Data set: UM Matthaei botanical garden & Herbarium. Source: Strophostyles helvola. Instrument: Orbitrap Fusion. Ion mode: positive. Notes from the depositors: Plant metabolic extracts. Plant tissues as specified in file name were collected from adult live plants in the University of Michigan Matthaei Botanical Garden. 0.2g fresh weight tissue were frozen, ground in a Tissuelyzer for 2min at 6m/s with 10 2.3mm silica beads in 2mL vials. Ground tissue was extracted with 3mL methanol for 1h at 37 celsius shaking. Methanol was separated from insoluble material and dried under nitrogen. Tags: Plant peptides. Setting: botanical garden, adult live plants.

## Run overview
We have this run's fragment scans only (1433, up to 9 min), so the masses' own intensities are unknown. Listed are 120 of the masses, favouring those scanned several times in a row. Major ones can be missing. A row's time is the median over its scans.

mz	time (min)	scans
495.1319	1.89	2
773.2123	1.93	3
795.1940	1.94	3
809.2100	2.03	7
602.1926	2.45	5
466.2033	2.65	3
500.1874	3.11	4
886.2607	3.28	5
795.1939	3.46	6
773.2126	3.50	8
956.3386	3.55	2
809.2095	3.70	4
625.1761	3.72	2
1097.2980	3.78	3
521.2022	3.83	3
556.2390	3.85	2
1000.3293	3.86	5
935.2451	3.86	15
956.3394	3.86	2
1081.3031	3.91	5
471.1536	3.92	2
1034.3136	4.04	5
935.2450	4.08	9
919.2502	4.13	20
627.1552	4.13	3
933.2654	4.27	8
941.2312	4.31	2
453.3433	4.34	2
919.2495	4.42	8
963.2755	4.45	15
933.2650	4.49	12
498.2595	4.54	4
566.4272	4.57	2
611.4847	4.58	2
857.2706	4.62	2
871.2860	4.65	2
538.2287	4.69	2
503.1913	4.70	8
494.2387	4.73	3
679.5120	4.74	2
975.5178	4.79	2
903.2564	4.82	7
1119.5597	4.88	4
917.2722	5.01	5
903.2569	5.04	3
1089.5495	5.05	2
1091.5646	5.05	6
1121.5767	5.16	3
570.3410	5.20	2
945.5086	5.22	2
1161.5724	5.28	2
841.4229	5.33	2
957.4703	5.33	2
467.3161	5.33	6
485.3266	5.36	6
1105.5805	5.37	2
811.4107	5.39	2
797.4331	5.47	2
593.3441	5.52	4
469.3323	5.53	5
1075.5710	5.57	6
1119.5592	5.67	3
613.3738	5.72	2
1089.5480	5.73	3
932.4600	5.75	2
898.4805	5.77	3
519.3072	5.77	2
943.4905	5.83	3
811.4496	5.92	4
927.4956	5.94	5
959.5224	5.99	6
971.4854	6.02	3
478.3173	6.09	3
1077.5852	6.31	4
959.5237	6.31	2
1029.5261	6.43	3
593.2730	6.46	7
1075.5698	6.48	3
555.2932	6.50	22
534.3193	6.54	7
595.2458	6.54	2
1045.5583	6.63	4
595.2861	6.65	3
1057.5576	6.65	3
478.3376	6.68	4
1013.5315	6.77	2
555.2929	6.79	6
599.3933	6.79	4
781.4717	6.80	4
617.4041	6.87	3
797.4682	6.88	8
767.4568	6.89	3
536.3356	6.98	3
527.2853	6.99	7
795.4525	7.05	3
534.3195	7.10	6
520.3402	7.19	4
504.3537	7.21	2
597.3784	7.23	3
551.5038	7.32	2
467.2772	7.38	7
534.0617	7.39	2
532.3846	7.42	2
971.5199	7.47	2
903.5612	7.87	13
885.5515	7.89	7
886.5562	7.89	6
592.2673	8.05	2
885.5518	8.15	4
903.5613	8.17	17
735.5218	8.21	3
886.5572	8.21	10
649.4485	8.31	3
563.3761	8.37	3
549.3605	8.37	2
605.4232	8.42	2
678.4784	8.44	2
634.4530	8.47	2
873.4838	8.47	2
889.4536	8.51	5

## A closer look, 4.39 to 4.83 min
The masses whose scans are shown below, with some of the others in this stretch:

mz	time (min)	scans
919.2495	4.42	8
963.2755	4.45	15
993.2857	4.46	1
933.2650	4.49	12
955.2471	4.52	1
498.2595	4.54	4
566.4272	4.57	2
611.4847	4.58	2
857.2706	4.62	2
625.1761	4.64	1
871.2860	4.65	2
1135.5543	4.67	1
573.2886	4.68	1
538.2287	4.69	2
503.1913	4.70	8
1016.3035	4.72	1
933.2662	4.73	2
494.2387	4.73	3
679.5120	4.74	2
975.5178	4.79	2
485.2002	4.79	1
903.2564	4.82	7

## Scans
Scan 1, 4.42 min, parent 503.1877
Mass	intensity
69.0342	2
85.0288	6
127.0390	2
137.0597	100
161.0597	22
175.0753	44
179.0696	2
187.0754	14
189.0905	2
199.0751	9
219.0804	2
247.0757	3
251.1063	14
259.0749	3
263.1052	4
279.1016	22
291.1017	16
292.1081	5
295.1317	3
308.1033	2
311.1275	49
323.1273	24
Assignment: Best ion formula, uncertain: C24H32NaO10+. This scan alone may not settle the call. (p = 0.64).
Annotated peaks:
  311.1275 = C19H19O4+
  263.1052 = C16H16NaO2+
  251.1063 = C17H15O2+
  199.0751 = C13H11O2+
  187.0754 = C12H11O2+
  175.0753 = C11H11O2+
  161.0597 = C10H9O2+
  137.0597 = C8H9O2+
  85.0288 = C4H5O2+

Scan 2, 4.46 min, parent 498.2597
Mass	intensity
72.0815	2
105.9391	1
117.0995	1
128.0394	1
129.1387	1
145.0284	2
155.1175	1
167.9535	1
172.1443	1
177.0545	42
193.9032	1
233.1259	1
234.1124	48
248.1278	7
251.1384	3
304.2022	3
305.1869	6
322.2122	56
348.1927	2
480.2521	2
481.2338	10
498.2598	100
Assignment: Ion formula C27H36N3O6+; adduct and structure open. (p = 1.00). Class: Phenols.
Annotated peaks:
  498.2598 = precursor
  481.2338 = C27H33N2O6+
  322.2122 = C17H28N3O3+
  305.1869 = C17H25N2O3+
  304.2022 = C17H26N3O2+
  251.1384 = C13H19N2O3+
  248.1278 = C14H18NO3+
  234.1124 = C13H16NO3+
  177.0545 = C10H9O3+
  72.0815 = C4H10N+

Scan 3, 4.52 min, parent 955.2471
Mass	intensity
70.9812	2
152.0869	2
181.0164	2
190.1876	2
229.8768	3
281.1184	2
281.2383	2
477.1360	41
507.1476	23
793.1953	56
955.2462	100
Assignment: C43H48NaO23+; most likely C43H48O23 as [M+Na]+. No structure assigned. (p = 0.82). Class: Flavonoids.
Ranked candidates for C43H48O23 [M+Na]+:
  0.06 COc1cc(-c2oc3cc(OC4OC(CO)C(O)C(O)C4O)cc(O)c3c(=O)c2OC2OC(COC(=O)C=Cc3ccc(O)cc3)C(O)C(O)C2OC2OC(C)C(O)C(O)C2O)ccc1O (in silico)
  0.04 COc1cc(C=CC(=O)OCC2OC(OC3C(Oc4cc(O)c5c(=O)c(OC6OC(CO)C(O)C(O)C6O)c(-c6ccc(O)cc6)oc5c4)OC(C)C(O)C3O)C(O)C(O)C2O)ccc1O
  0.04 COc1cc(C=CC(=O)OC2C(Oc3c(-c4ccc(O)cc4)oc4cc(OC5OC(CO)C(O)C(O)C5O)cc(O)c4c3=O)OC(COC3OC(C)C(O)C(O)C3O)C(O)C2O)ccc1O (in silico)
  0.86 something else
Annotated peaks:
  955.2462 = precursor
  793.1953 = C37H38NaO18+
  507.1476 = C22H28NaO12+
  477.1360 = C21H26NaO11+

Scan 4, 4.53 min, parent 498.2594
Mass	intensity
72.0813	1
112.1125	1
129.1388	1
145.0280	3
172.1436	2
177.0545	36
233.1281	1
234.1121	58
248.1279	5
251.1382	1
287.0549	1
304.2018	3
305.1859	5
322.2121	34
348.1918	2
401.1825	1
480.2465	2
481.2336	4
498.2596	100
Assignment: Di-feruloyl-spermidine, C27H35N3O6, [M+H]+, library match (level 2). SMILES COc1cc(C=CC(=O)NCCCCNCCCNC(=O)C=Cc2ccc(O)c(OC)c2)ccc1O Regioisomers cannot be ruled out by MS2.
Annotated peaks:
  498.2596 = precursor
  322.2121 = C17H28N3O3+
  305.1859 = C17H25N2O3+
  234.1121 = C13H16NO3+ (*CCCNC(=O)C=Cc1ccc(O)c(OC)c1)
  177.0545 = C10H9O3+ feruloyl acylium
  145.0280 = C9H5O2+

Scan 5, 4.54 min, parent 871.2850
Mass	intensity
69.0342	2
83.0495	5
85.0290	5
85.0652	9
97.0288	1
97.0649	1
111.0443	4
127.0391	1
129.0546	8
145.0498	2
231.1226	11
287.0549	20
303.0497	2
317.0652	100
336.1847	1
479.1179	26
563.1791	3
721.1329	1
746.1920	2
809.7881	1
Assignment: C39H51O22+; most likely C39H50O22 as [M+H]+. No structure assigned. (p = 0.96). Class: Flavonoids.
Annotated peaks:
  479.1179 = C22H23O12+
  317.0652 = C16H13O7+
  287.0549 = C15H11O6+
  231.1226 = C11H19O5+
  129.0546 = C6H9O3+
  85.0652 = C5H9O+
  85.0290 = C4H5O2+
  83.0495 = C5H7O+

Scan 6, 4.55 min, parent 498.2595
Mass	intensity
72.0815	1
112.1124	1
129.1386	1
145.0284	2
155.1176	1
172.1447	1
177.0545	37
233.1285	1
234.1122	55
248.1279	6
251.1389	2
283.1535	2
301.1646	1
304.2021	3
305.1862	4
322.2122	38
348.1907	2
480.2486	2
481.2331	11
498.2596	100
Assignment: Ion formula C27H36N3O6+; adduct and structure open. (p = 1.00).
Annotated peaks:
  498.2596 = precursor
  481.2331 = C27H33N2O6+
  480.2486 = C27H34N3O5+
  322.2122 = C17H28N3O3+
  305.1862 = C17H25N2O3+
  304.2021 = C17H26N3O2+
  248.1279 = C14H18NO3+
  234.1122 = C13H16NO3+
  177.0545 = C10H9O3+

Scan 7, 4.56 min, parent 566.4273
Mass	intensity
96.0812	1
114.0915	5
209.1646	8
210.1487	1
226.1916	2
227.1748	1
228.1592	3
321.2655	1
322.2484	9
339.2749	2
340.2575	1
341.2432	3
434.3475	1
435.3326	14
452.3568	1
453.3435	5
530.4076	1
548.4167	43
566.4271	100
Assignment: Tentatively O=C1CCCCCNC(=O)CCCCCNC(=O)CCCCCNC(=O)CCCCCNC(=O)CCCCCN1 (C30H55N5O5, [M+H]+). (p = 0.57).
Ranked candidates for C30H55N5O5 [M+H]+:
  0.57 O=C1CCCCCNC(=O)CCCCCNC(=O)CCCCCNC(=O)CCCCCNC(=O)CCCCCN1
  0.43 something else
Annotated peaks:
  566.4271 = precursor
  548.4167 = C30H54N5O4+
  453.3435 = C24H45N4O4+
  435.3326 = C24H43N4O3+
  341.2432 = C18H33N2O4+
  339.2749 = C18H35N4O2+
  322.2484 = C18H32N3O2+
  228.1592 = C12H22NO3+
  209.1646 = C12H21N2O+
  114.0915 = C6H12NO+

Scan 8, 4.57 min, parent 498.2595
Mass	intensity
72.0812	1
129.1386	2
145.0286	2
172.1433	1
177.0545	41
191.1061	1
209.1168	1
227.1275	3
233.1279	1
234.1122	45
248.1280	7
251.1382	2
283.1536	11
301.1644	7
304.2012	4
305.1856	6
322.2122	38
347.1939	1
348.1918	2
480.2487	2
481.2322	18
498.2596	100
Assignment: [M+H]+ of C27H35N3O6: Di-feruloyl-spermidine, COc1cc(C=CC(=O)NCCCCNCCCNC(=O)C=Cc2ccc(O)c(OC)c2)ccc1O, or an isomer much like it. (p = 0.97). Class: Phenols.
Ranked candidates for C27H35N3O6 [M+H]+:
  0.41 Di-feruloyl-spermidine, COc1cc(C=CC(=O)NCCCCNCCCNC(=O)C=Cc2ccc(O)c(OC)c2)ccc1O
  0.14 COc1cc(C=CC(=O)NCCCN(CCCCN)C(=O)C=Cc2ccc(O)c(OC)c2)ccc1O
  0.10 COc1cc(C=CC(=O)NCCCCN(CCCN)C(=O)C=Cc2ccc(O)c(OC)c2)ccc1O
  0.35 something else
Annotated peaks:
  498.2596 = precursor
  481.2322 = C27H33N2O6+
  480.2487 = C27H34N3O5+
  322.2122 = C17H28N3O3+
  305.1856 = C17H25N2O3+
  304.2012 = C17H26N3O2+
  301.1644 = C15H25O6+
  283.1536 = C15H23O5+
  248.1280 = C14H18NO3+
  234.1122 = C13H16NO3+
  227.1275 = C12H19O4+
  177.0545 = C10H9O3+
  145.0286 = C9H5O2+
  129.1386 = C7H17N2+

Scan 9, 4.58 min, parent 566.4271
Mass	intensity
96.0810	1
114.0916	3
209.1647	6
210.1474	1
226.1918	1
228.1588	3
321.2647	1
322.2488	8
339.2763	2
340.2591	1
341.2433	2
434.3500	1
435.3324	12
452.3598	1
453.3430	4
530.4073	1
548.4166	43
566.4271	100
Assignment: Tentatively O=C1CCCCCNC(=O)CCCCCNC(=O)CCCCCNC(=O)CCCCCNC(=O)CCCCCN1 (C30H55N5O5, [M+H]+). (p = 0.57).
Ranked candidates for C30H55N5O5 [M+H]+:
  0.57 O=C1CCCCCNC(=O)CCCCCNC(=O)CCCCCNC(=O)CCCCCNC(=O)CCCCCN1
  0.43 something else
Annotated peaks:
  566.4271 = precursor
  548.4166 = C30H54N5O4+
  453.3430 = C24H45N4O4+
  435.3324 = C24H43N4O3+
  341.2433 = C18H33N2O4+
  339.2763 = C18H35N4O2+
  322.2488 = C18H32N3O2+
  228.1588 = C12H22NO3+
  209.1647 = C12H21N2O+
  114.0916 = C6H12NO+

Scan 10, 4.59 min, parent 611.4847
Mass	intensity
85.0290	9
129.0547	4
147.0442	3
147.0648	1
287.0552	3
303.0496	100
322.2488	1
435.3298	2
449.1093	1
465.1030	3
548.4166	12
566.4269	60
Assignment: Losses from the precursor: C2H7N to 566.4269. By mass alone: 85.0290 C4H5O2+. No formula scored well. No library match.

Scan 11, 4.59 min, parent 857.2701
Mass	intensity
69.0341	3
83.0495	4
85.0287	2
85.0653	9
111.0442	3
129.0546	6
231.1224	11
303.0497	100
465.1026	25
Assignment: C38H49O22+; most likely C38H48O22 as [M+H]+. No structure assigned. (p = 0.96). Class: Flavonoids.
Annotated peaks:
  465.1026 = C21H21O12+
  303.0497 = C15H11O7+
  231.1224 = C11H19O5+
  129.0546 = C6H9O3+
  85.0653 = C5H9O+

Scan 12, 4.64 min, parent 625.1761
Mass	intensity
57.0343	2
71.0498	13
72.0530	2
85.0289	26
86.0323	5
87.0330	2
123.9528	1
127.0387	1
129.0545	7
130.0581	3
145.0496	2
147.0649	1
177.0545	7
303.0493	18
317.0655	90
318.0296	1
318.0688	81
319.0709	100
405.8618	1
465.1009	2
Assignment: Ion formula C28H33O16+; adduct and structure open. This scan alone may not settle the call. (p = 0.91).
Annotated peaks:
  317.0655 = C16H13O7+
  303.0493 = C15H11O7+
  177.0545 = C10H9O3+
  129.0545 = C6H9O3+
  85.0289 = C4H5O2+
  71.0498 = C4H7O+

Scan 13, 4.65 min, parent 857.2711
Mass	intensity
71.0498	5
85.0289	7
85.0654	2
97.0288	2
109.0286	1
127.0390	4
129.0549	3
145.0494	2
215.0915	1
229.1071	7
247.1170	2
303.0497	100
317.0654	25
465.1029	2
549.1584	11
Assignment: Tentatively CCC(C)C(=O)OC1C(Oc2cc(O)c3c(=O)c(OC4OC(CO)C(O)C(O)C4O)c(-c4ccc(O)c(O)c4)oc3c2)OC(C)C(O)C1OC1OC(CO)C(O)C(O)C1O or a related isomer (C38H48O22, [M+H]+). (p = 0.51). Class: Flavonoids.
Annotated peaks:
  317.0654 = C16H13O7+
  303.0497 = C15H11O7+
  229.1071 = C11H17O5+
  127.0390 = C6H7O3+
  85.0289 = C4H5O2+
  71.0498 = C4H7O+

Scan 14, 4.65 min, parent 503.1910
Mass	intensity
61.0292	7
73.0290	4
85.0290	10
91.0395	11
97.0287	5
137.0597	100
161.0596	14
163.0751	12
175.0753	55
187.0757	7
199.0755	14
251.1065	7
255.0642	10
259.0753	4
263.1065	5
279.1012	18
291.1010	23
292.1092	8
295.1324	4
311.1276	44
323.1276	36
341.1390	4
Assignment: Ion formula C26H31O10+; adduct and structure open. (p = 1.00).
Annotated peaks:
  323.1276 = C20H19O4+
  311.1276 = C19H19O4+
  295.1324 = C19H19O3+
  291.1010 = C19H15O3+
  279.1012 = C18H15O3+
  263.1065 = C18H15O2+
  251.1065 = C17H15O2+
  199.0755 = C13H11O2+
  187.0757 = C12H11O2+
  175.0753 = C11H11O2+
  163.0751 = C10H11O2+
  161.0596 = C10H9O2+
  137.0597 = C8H9O2+
  97.0287 = C5H5O2+
  91.0395 = C3H7O3+
  85.0290 = C4H5O2+
  73.0290 = C3H5O2+
  61.0292 = C2H5O2+

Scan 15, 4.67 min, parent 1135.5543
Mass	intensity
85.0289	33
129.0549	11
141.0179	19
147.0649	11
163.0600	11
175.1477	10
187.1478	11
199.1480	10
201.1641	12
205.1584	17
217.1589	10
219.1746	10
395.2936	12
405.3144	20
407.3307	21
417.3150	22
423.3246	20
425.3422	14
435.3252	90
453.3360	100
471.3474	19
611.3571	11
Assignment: Tentatively CC1OC(OC2C(O)C(CO)OC(OC3C(O)C(OC4C(O)CC5(C)C(CCC6(C)C5CC=C5C7CC(C)(C)CCC7(C(=O)OC7OC(CO)C(O)C(O)C7O)CCC56C)C4(C)CO)OC(C(=O)O)C3O)C2O)C(O)C(O)C1O or a related isomer (C54H86O25, [M+H]+). (p = 0.52).
Annotated peaks:
  471.3474 = C30H47O4+
  453.3360 = C30H45O3+
  435.3252 = C30H43O2+
  425.3422 = C29H45O2+
  423.3246 = C29H43O2+
  417.3150 = C30H41O+
  407.3307 = C29H43O+
  405.3144 = C29H41O+
  395.2936 = C27H39O2+
  219.1746 = C15H23O+
  217.1589 = C15H21O+
  205.1584 = C14H21O+
  201.1641 = C15H21+
  199.1480 = C15H19+
  187.1478 = C14H19+
  175.1477 = C13H19+
  163.0600 = C6H11O5+
  147.0649 = C6H11O4+
  141.0179 = C6H5O4+
  129.0549 = C6H9O3+
  85.0289 = C4H5O2+

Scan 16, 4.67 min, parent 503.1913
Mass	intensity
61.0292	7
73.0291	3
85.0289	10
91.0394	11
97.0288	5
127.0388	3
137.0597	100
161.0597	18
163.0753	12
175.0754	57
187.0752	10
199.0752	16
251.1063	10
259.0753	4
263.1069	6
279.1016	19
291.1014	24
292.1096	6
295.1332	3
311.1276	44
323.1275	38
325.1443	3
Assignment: Ion formula C26H31O10+; adduct and structure open. (p = 1.00).
Annotated peaks:
  323.1275 = C20H19O4+
  311.1276 = C19H19O4+
  291.1014 = C19H15O3+
  279.1016 = C18H15O3+
  263.1069 = C18H15O2+
  259.0753 = C18H11O2+
  251.1063 = C17H15O2+
  199.0752 = C13H11O2+
  187.0752 = C12H11O2+
  175.0754 = C11H11O2+
  163.0753 = C10H11O2+
  161.0597 = C10H9O2+
  137.0597 = C8H9O2+
  97.0288 = C5H5O2+
  91.0394 = C3H7O3+
  85.0289 = C4H5O2+
  61.0292 = C2H5O2+

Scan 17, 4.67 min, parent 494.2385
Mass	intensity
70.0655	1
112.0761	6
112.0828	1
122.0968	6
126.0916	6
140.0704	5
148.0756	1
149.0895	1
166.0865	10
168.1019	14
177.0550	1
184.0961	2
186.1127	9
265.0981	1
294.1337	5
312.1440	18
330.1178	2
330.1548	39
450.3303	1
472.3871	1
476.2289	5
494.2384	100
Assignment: Best ion formula, uncertain: C25H36NO9+. This scan alone may not settle the call. (p = 0.74).
Annotated peaks:
  494.2384 = precursor
  476.2289 = C25H34NO8+
  330.1548 = C15H24NO7+
  330.1178 = C14H20NO8+
  312.1440 = C15H22NO6+
  294.1337 = C15H20NO5+
  186.1127 = C9H16NO3+
  184.0961 = C9H14NO3+
  168.1019 = C9H14NO2+
  166.0865 = C9H12NO2+

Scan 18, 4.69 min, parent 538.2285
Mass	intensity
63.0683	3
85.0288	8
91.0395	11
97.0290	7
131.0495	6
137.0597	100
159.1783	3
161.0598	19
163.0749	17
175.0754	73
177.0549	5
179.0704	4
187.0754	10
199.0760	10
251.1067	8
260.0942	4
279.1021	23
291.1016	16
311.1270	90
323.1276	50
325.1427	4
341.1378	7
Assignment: Tentatively COc1cc(C2Oc3c(OC)cc(C=CCO)cc3C2COC2OC(CO)C(O)C(O)C2O)ccc1O or a related isomer (C26H32O11, [M+NH4]+). (p = 0.52). Class: 2-arylbenzofuran flavonoids.
Annotated peaks:
  341.1378 = C20H21O5+
  325.1427 = C20H21O4+
  311.1270 = C19H19O4+
  291.1016 = C19H15O3+
  279.1021 = C18H15O3+
  251.1067 = C17H15O2+
  199.0760 = C13H11O2+
  187.0754 = C12H11O2+
  177.0549 = C10H9O3+
  175.0754 = C11H11O2+
  163.0749 = C10H11O2+
  161.0598 = C10H9O2+
  137.0597 = C8H9O2+
  131.0495 = C9H7O+
  97.0290 = C5H5O2+
  91.0395 = C3H7O3+
  85.0288 = C4H5O2+

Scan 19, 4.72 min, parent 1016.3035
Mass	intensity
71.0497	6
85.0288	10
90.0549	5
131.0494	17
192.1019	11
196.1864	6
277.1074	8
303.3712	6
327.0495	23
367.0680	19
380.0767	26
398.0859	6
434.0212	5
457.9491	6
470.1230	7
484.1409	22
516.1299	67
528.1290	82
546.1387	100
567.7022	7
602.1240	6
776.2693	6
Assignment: By mass alone: 90.0549 C3H8NO2+, 85.0288 C4H5O2+, 71.0497 C4H7O+. No formula scored well. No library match.

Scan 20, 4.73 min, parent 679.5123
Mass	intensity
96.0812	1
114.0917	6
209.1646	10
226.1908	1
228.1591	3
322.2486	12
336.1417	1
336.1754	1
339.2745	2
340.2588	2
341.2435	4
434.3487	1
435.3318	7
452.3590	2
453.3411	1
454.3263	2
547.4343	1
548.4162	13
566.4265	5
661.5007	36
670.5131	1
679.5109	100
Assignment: Best ion formula, uncertain: C36H67N6O6+. (p = 0.81).
Annotated peaks:
  679.5109 = precursor
  661.5007 = C36H65N6O5+
  566.4265 = C30H56N5O5+
  548.4162 = C30H54N5O4+
  452.3590 = C24H46N5O3+
  435.3318 = C24H43N4O3+
  341.2435 = C18H33N2O4+
  340.2588 = C18H34N3O3+
  339.2745 = C18H35N4O2+
  336.1754 = C25H22N+
  322.2486 = C18H32N3O2+
  228.1591 = C12H22NO3+
  209.1646 = C12H21N2O+
  114.0917 = C6H12NO+

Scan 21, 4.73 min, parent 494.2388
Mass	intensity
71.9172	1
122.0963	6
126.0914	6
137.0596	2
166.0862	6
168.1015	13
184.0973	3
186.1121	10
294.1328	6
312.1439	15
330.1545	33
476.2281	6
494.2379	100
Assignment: Best ion formula, uncertain: C25H36NO9+. This scan alone may not settle the call. (p = 0.86).
Annotated peaks:
  494.2379 = precursor
  476.2281 = C25H34NO8+
  330.1545 = C15H24NO7+
  312.1439 = C15H22NO6+
  294.1328 = C15H20NO5+
  186.1121 = C9H16NO3+
  184.0973 = C9H14NO3+
  168.1015 = C9H14NO2+
  166.0862 = C9H12NO2+
  137.0596 = C8H9O2+

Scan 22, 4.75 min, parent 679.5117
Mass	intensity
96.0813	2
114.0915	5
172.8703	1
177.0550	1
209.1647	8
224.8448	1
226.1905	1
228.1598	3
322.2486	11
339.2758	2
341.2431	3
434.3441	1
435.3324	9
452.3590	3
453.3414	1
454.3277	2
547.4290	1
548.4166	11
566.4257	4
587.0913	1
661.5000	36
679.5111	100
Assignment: Tentatively O=C1CCCCCNC(=O)CCCCCNC(=O)CCCCCNC(=O)CCCCCNC(=O)CCCCCNC(=O)CCCCCN1 (C36H66N6O6, [M+H]+). (p = 0.59).
Ranked candidates for C36H66N6O6 [M+H]+:
  0.59 O=C1CCCCCNC(=O)CCCCCNC(=O)CCCCCNC(=O)CCCCCNC(=O)CCCCCNC(=O)CCCCCN1
  0.41 something else
Annotated peaks:
  679.5111 = precursor
  661.5000 = C36H65N6O5+
  548.4166 = C30H54N5O4+
  454.3277 = C24H44N3O5+
  452.3590 = C24H46N5O3+
  435.3324 = C24H43N4O3+
  341.2431 = C18H33N2O4+
  339.2758 = C18H35N4O2+
  322.2486 = C18H32N3O2+
  228.1598 = C12H22NO3+
  209.1647 = C12H21N2O+
  114.0915 = C6H12NO+
  96.0813 = C6H10N+

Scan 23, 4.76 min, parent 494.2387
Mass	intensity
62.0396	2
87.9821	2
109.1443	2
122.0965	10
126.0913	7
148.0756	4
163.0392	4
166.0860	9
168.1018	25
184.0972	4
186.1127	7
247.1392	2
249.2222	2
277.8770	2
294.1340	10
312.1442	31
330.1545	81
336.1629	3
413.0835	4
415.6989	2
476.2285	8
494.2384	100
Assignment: Best ion formula, uncertain: C25H36NO9+. This scan alone may not settle the call. (p = 0.74).
Annotated peaks:
  494.2384 = precursor
  476.2285 = C25H34NO8+
  330.1545 = C15H24NO7+
  312.1442 = C15H22NO6+
  294.1340 = C15H20NO5+
  186.1127 = C9H16NO3+
  184.0972 = C9H14NO3+
  168.1018 = C9H14NO2+
  166.0860 = C9H12NO2+
  163.0392 = C9H7O3+

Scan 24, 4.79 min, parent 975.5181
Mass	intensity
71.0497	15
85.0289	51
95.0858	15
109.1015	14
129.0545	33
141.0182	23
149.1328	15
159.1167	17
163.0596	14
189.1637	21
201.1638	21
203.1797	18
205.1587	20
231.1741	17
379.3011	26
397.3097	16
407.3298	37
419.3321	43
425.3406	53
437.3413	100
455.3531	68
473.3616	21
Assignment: Tentatively CC1OC(OC2C(OC3C(OC4CCC5(C)C(CCC6(C)C5CC=C5C7CC(C)(CO)C(O)C(O)C7(C)CCC56C)C4(C)CO)OC(C(=O)O)C(O)C3O)OC(CO)C(O)C2O)C(O)C(O)C1O or a related isomer (C48H78O20, [M+H]+). (p = 0.51).
Annotated peaks:
  473.3616 = C30H49O4+
  455.3531 = C30H47O3+
  437.3413 = C30H45O2+
  425.3406 = C29H45O2+
  419.3321 = C30H43O+
  407.3298 = C29H43O+
  397.3097 = C27H41O2+
  379.3011 = C27H39O+
  231.1741 = C16H23O+
  205.1587 = C14H21O+
  203.1797 = C15H23+
  201.1638 = C15H21+
  189.1637 = C14H21+
  163.0596 = C6H11O5+
  159.1167 = C12H15+
  149.1328 = C11H17+
  141.0182 = C6H5O4+
  129.0545 = C6H9O3+
  109.1015 = C8H13+
  95.0858 = C7H11+
  85.0289 = C4H5O2+
  71.0497 = C4H7O+

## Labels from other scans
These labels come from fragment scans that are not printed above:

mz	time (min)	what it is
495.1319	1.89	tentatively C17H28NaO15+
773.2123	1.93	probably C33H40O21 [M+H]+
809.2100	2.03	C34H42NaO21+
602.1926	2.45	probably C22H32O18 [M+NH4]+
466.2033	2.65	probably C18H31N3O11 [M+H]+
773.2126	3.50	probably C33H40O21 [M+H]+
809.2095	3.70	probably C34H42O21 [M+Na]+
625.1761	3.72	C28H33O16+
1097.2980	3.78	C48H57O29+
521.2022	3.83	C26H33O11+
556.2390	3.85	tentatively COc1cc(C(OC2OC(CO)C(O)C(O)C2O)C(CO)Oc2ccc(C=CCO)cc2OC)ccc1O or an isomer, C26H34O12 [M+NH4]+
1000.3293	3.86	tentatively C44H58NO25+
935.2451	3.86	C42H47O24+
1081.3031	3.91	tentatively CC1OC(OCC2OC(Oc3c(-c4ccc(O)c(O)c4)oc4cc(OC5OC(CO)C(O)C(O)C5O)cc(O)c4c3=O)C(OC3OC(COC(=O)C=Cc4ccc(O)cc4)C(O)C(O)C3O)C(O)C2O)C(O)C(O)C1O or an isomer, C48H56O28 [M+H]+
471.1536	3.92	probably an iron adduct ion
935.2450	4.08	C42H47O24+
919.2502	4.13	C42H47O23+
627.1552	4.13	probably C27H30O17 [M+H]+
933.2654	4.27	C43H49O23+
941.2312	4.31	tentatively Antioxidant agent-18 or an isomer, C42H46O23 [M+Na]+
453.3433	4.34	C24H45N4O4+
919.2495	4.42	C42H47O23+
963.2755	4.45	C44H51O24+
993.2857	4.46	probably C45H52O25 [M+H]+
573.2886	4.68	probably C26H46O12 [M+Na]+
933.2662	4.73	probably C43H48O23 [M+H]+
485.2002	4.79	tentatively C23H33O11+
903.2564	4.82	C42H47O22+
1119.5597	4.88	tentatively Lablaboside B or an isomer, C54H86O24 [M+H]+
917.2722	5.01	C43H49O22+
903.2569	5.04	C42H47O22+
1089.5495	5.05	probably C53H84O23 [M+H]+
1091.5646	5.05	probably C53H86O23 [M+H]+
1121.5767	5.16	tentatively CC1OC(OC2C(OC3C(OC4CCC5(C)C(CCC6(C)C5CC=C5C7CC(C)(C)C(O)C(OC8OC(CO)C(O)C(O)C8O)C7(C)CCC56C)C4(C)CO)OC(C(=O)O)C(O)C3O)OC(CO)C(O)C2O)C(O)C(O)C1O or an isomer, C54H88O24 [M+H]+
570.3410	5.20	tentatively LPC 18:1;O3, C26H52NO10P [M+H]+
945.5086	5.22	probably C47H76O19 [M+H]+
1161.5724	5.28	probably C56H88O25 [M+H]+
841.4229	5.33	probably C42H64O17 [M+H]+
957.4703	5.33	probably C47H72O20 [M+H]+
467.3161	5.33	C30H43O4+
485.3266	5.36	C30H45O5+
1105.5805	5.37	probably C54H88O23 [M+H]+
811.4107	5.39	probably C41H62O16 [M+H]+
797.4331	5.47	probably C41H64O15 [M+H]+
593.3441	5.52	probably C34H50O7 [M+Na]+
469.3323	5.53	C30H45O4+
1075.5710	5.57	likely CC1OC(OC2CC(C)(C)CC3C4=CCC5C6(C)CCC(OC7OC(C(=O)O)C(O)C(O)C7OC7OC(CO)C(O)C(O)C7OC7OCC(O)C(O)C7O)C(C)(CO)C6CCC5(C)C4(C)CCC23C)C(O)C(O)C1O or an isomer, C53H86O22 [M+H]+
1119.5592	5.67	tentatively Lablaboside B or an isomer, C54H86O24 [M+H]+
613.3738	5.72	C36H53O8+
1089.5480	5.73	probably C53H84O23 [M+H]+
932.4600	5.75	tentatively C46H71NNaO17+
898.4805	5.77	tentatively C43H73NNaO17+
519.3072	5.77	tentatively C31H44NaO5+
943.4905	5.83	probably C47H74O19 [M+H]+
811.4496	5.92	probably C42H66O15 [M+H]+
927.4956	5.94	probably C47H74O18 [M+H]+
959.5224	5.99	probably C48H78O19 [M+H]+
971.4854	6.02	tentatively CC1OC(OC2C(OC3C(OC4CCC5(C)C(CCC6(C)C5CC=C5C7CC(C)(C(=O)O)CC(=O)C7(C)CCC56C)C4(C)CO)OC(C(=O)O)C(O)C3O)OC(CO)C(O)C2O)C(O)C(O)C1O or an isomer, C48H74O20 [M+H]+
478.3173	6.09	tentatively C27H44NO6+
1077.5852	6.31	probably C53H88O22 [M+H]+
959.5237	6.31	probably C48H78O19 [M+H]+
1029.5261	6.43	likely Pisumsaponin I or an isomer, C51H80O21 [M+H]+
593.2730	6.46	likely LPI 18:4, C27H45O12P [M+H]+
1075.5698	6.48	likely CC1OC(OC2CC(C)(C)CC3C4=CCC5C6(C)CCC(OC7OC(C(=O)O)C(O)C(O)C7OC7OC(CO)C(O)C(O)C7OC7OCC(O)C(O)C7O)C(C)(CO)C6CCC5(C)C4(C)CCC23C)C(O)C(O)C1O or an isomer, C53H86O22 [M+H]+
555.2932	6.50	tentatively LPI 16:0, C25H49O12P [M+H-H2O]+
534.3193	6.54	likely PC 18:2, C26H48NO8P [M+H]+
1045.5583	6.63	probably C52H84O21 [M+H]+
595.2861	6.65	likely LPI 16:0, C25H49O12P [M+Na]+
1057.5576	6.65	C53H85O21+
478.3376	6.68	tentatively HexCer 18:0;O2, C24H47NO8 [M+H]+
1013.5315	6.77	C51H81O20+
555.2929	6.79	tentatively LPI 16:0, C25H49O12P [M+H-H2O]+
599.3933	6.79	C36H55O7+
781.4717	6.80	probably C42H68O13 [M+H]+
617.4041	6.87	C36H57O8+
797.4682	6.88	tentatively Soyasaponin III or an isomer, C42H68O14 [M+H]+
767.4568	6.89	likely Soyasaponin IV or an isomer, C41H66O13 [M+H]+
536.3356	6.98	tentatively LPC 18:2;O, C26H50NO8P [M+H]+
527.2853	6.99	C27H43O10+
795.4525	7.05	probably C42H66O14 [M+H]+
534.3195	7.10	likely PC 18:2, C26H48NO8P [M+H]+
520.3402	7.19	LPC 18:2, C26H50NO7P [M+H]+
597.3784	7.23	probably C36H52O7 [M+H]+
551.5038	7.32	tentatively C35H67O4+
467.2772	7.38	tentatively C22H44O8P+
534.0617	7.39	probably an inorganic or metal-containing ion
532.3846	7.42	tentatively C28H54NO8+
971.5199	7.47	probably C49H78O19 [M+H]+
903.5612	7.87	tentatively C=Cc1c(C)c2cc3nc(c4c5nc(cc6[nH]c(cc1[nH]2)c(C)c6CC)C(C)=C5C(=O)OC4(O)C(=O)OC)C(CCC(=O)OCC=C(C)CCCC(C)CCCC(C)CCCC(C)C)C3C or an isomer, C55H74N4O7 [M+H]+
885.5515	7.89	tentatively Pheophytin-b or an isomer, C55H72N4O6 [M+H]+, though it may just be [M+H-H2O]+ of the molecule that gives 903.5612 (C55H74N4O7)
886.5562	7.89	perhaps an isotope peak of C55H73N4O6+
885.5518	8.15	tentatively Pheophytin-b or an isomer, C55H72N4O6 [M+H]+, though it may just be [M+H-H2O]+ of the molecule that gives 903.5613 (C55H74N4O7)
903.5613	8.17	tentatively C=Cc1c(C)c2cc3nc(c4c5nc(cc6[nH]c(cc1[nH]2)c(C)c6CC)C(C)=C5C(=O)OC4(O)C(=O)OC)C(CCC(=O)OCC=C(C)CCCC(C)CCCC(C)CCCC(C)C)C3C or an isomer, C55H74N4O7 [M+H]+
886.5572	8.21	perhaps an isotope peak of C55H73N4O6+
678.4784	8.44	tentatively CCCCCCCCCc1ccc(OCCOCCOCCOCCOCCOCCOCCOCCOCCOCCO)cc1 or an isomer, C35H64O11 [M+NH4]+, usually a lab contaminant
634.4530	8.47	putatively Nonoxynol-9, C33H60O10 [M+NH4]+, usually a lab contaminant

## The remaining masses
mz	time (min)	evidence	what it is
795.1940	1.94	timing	probably [M+Na]+ of the molecule that gives 773.2123 (C33H40O21)
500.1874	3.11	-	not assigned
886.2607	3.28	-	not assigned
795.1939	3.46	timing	probably [M+Na]+ of the molecule that gives 773.2126 (C33H40O21)
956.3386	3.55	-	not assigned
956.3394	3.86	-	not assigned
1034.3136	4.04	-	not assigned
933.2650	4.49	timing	probably [M+H]+ of the molecule that gives 955.2471 (C43H48O23)
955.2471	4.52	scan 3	probably C43H48O23 [M+Na]+
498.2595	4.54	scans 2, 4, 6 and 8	putatively Di-feruloyl-spermidine, C27H35N3O6 [M+H]+
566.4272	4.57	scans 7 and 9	tentatively O=C1CCCCCNC(=O)CCCCCNC(=O)CCCCCNC(=O)CCCCCNC(=O)CCCCCN1, C30H55N5O5 [M+H]+, usually a lab contaminant
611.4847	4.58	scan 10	not assigned
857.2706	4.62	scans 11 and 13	tentatively CCC(C)C(=O)OC1C(Oc2cc(O)c3c(=O)c(OC4OC(CO)C(O)C(O)C4O)c(-c4ccc(O)c(O)c4)oc3c2)OC(C)C(O)C1OC1OC(CO)C(O)C(O)C1O or an isomer, C38H48O22 [M+H]+
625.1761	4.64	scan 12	probably C28H33O16+
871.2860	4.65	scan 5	probably C39H50O22 [M+H]+
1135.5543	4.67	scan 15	tentatively CC1OC(OC2C(O)C(CO)OC(OC3C(O)C(OC4C(O)CC5(C)C(CCC6(C)C5CC=C5C7CC(C)(C)CCC7(C(=O)OC7OC(CO)C(O)C(O)C7O)CCC56C)C4(C)CO)OC(C(=O)O)C3O)C2O)C(O)C(O)C1O or an isomer, C54H86O25 [M+H]+
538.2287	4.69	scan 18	tentatively COc1cc(C2Oc3c(OC)cc(C=CCO)cc3C2COC2OC(CO)C(O)C(O)C2O)ccc1O or an isomer, C26H32O11 [M+NH4]+
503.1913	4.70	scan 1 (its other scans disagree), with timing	tentatively C24H32NaO10+, though it may just be [M+H-H2O]+ of the molecule that gives 538.2287 (C26H32O11)
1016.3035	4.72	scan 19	not assigned
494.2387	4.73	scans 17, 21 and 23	tentatively C25H36NO9+
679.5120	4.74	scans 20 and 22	tentatively O=C1CCCCCNC(=O)CCCCCNC(=O)CCCCCNC(=O)CCCCCNC(=O)CCCCCNC(=O)CCCCCN1, C36H66N6O6 [M+H]+, usually a lab contaminant
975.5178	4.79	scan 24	tentatively CC1OC(OC2C(OC3C(OC4CCC5(C)C(CCC6(C)C5CC=C5C7CC(C)(CO)C(O)C(O)C7(C)CCC56C)C4(C)CO)OC(C(=O)O)C(O)C3O)OC(CO)C(O)C2O)C(O)C(O)C1O or an isomer, C48H78O20 [M+H]+
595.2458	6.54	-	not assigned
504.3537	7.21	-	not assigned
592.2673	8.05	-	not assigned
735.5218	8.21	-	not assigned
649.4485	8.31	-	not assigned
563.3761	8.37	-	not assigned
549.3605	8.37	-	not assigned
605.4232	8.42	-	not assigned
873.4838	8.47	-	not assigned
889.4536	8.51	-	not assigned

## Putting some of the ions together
- At 1.93 min, 2 masses probably come from one molecule, C33H40O21: 773.2123 [M+H]+ and 795.1940 [M+Na]+.
- At 3.50 min, 2 masses probably come from one molecule, C33H40O21: 773.2126 [M+H]+ and 795.1939 [M+Na]+.
- At 4.52 min, 2 masses probably come from one molecule, C43H48O23: 955.2471 [M+Na]+ and 933.2650 [M+H]+.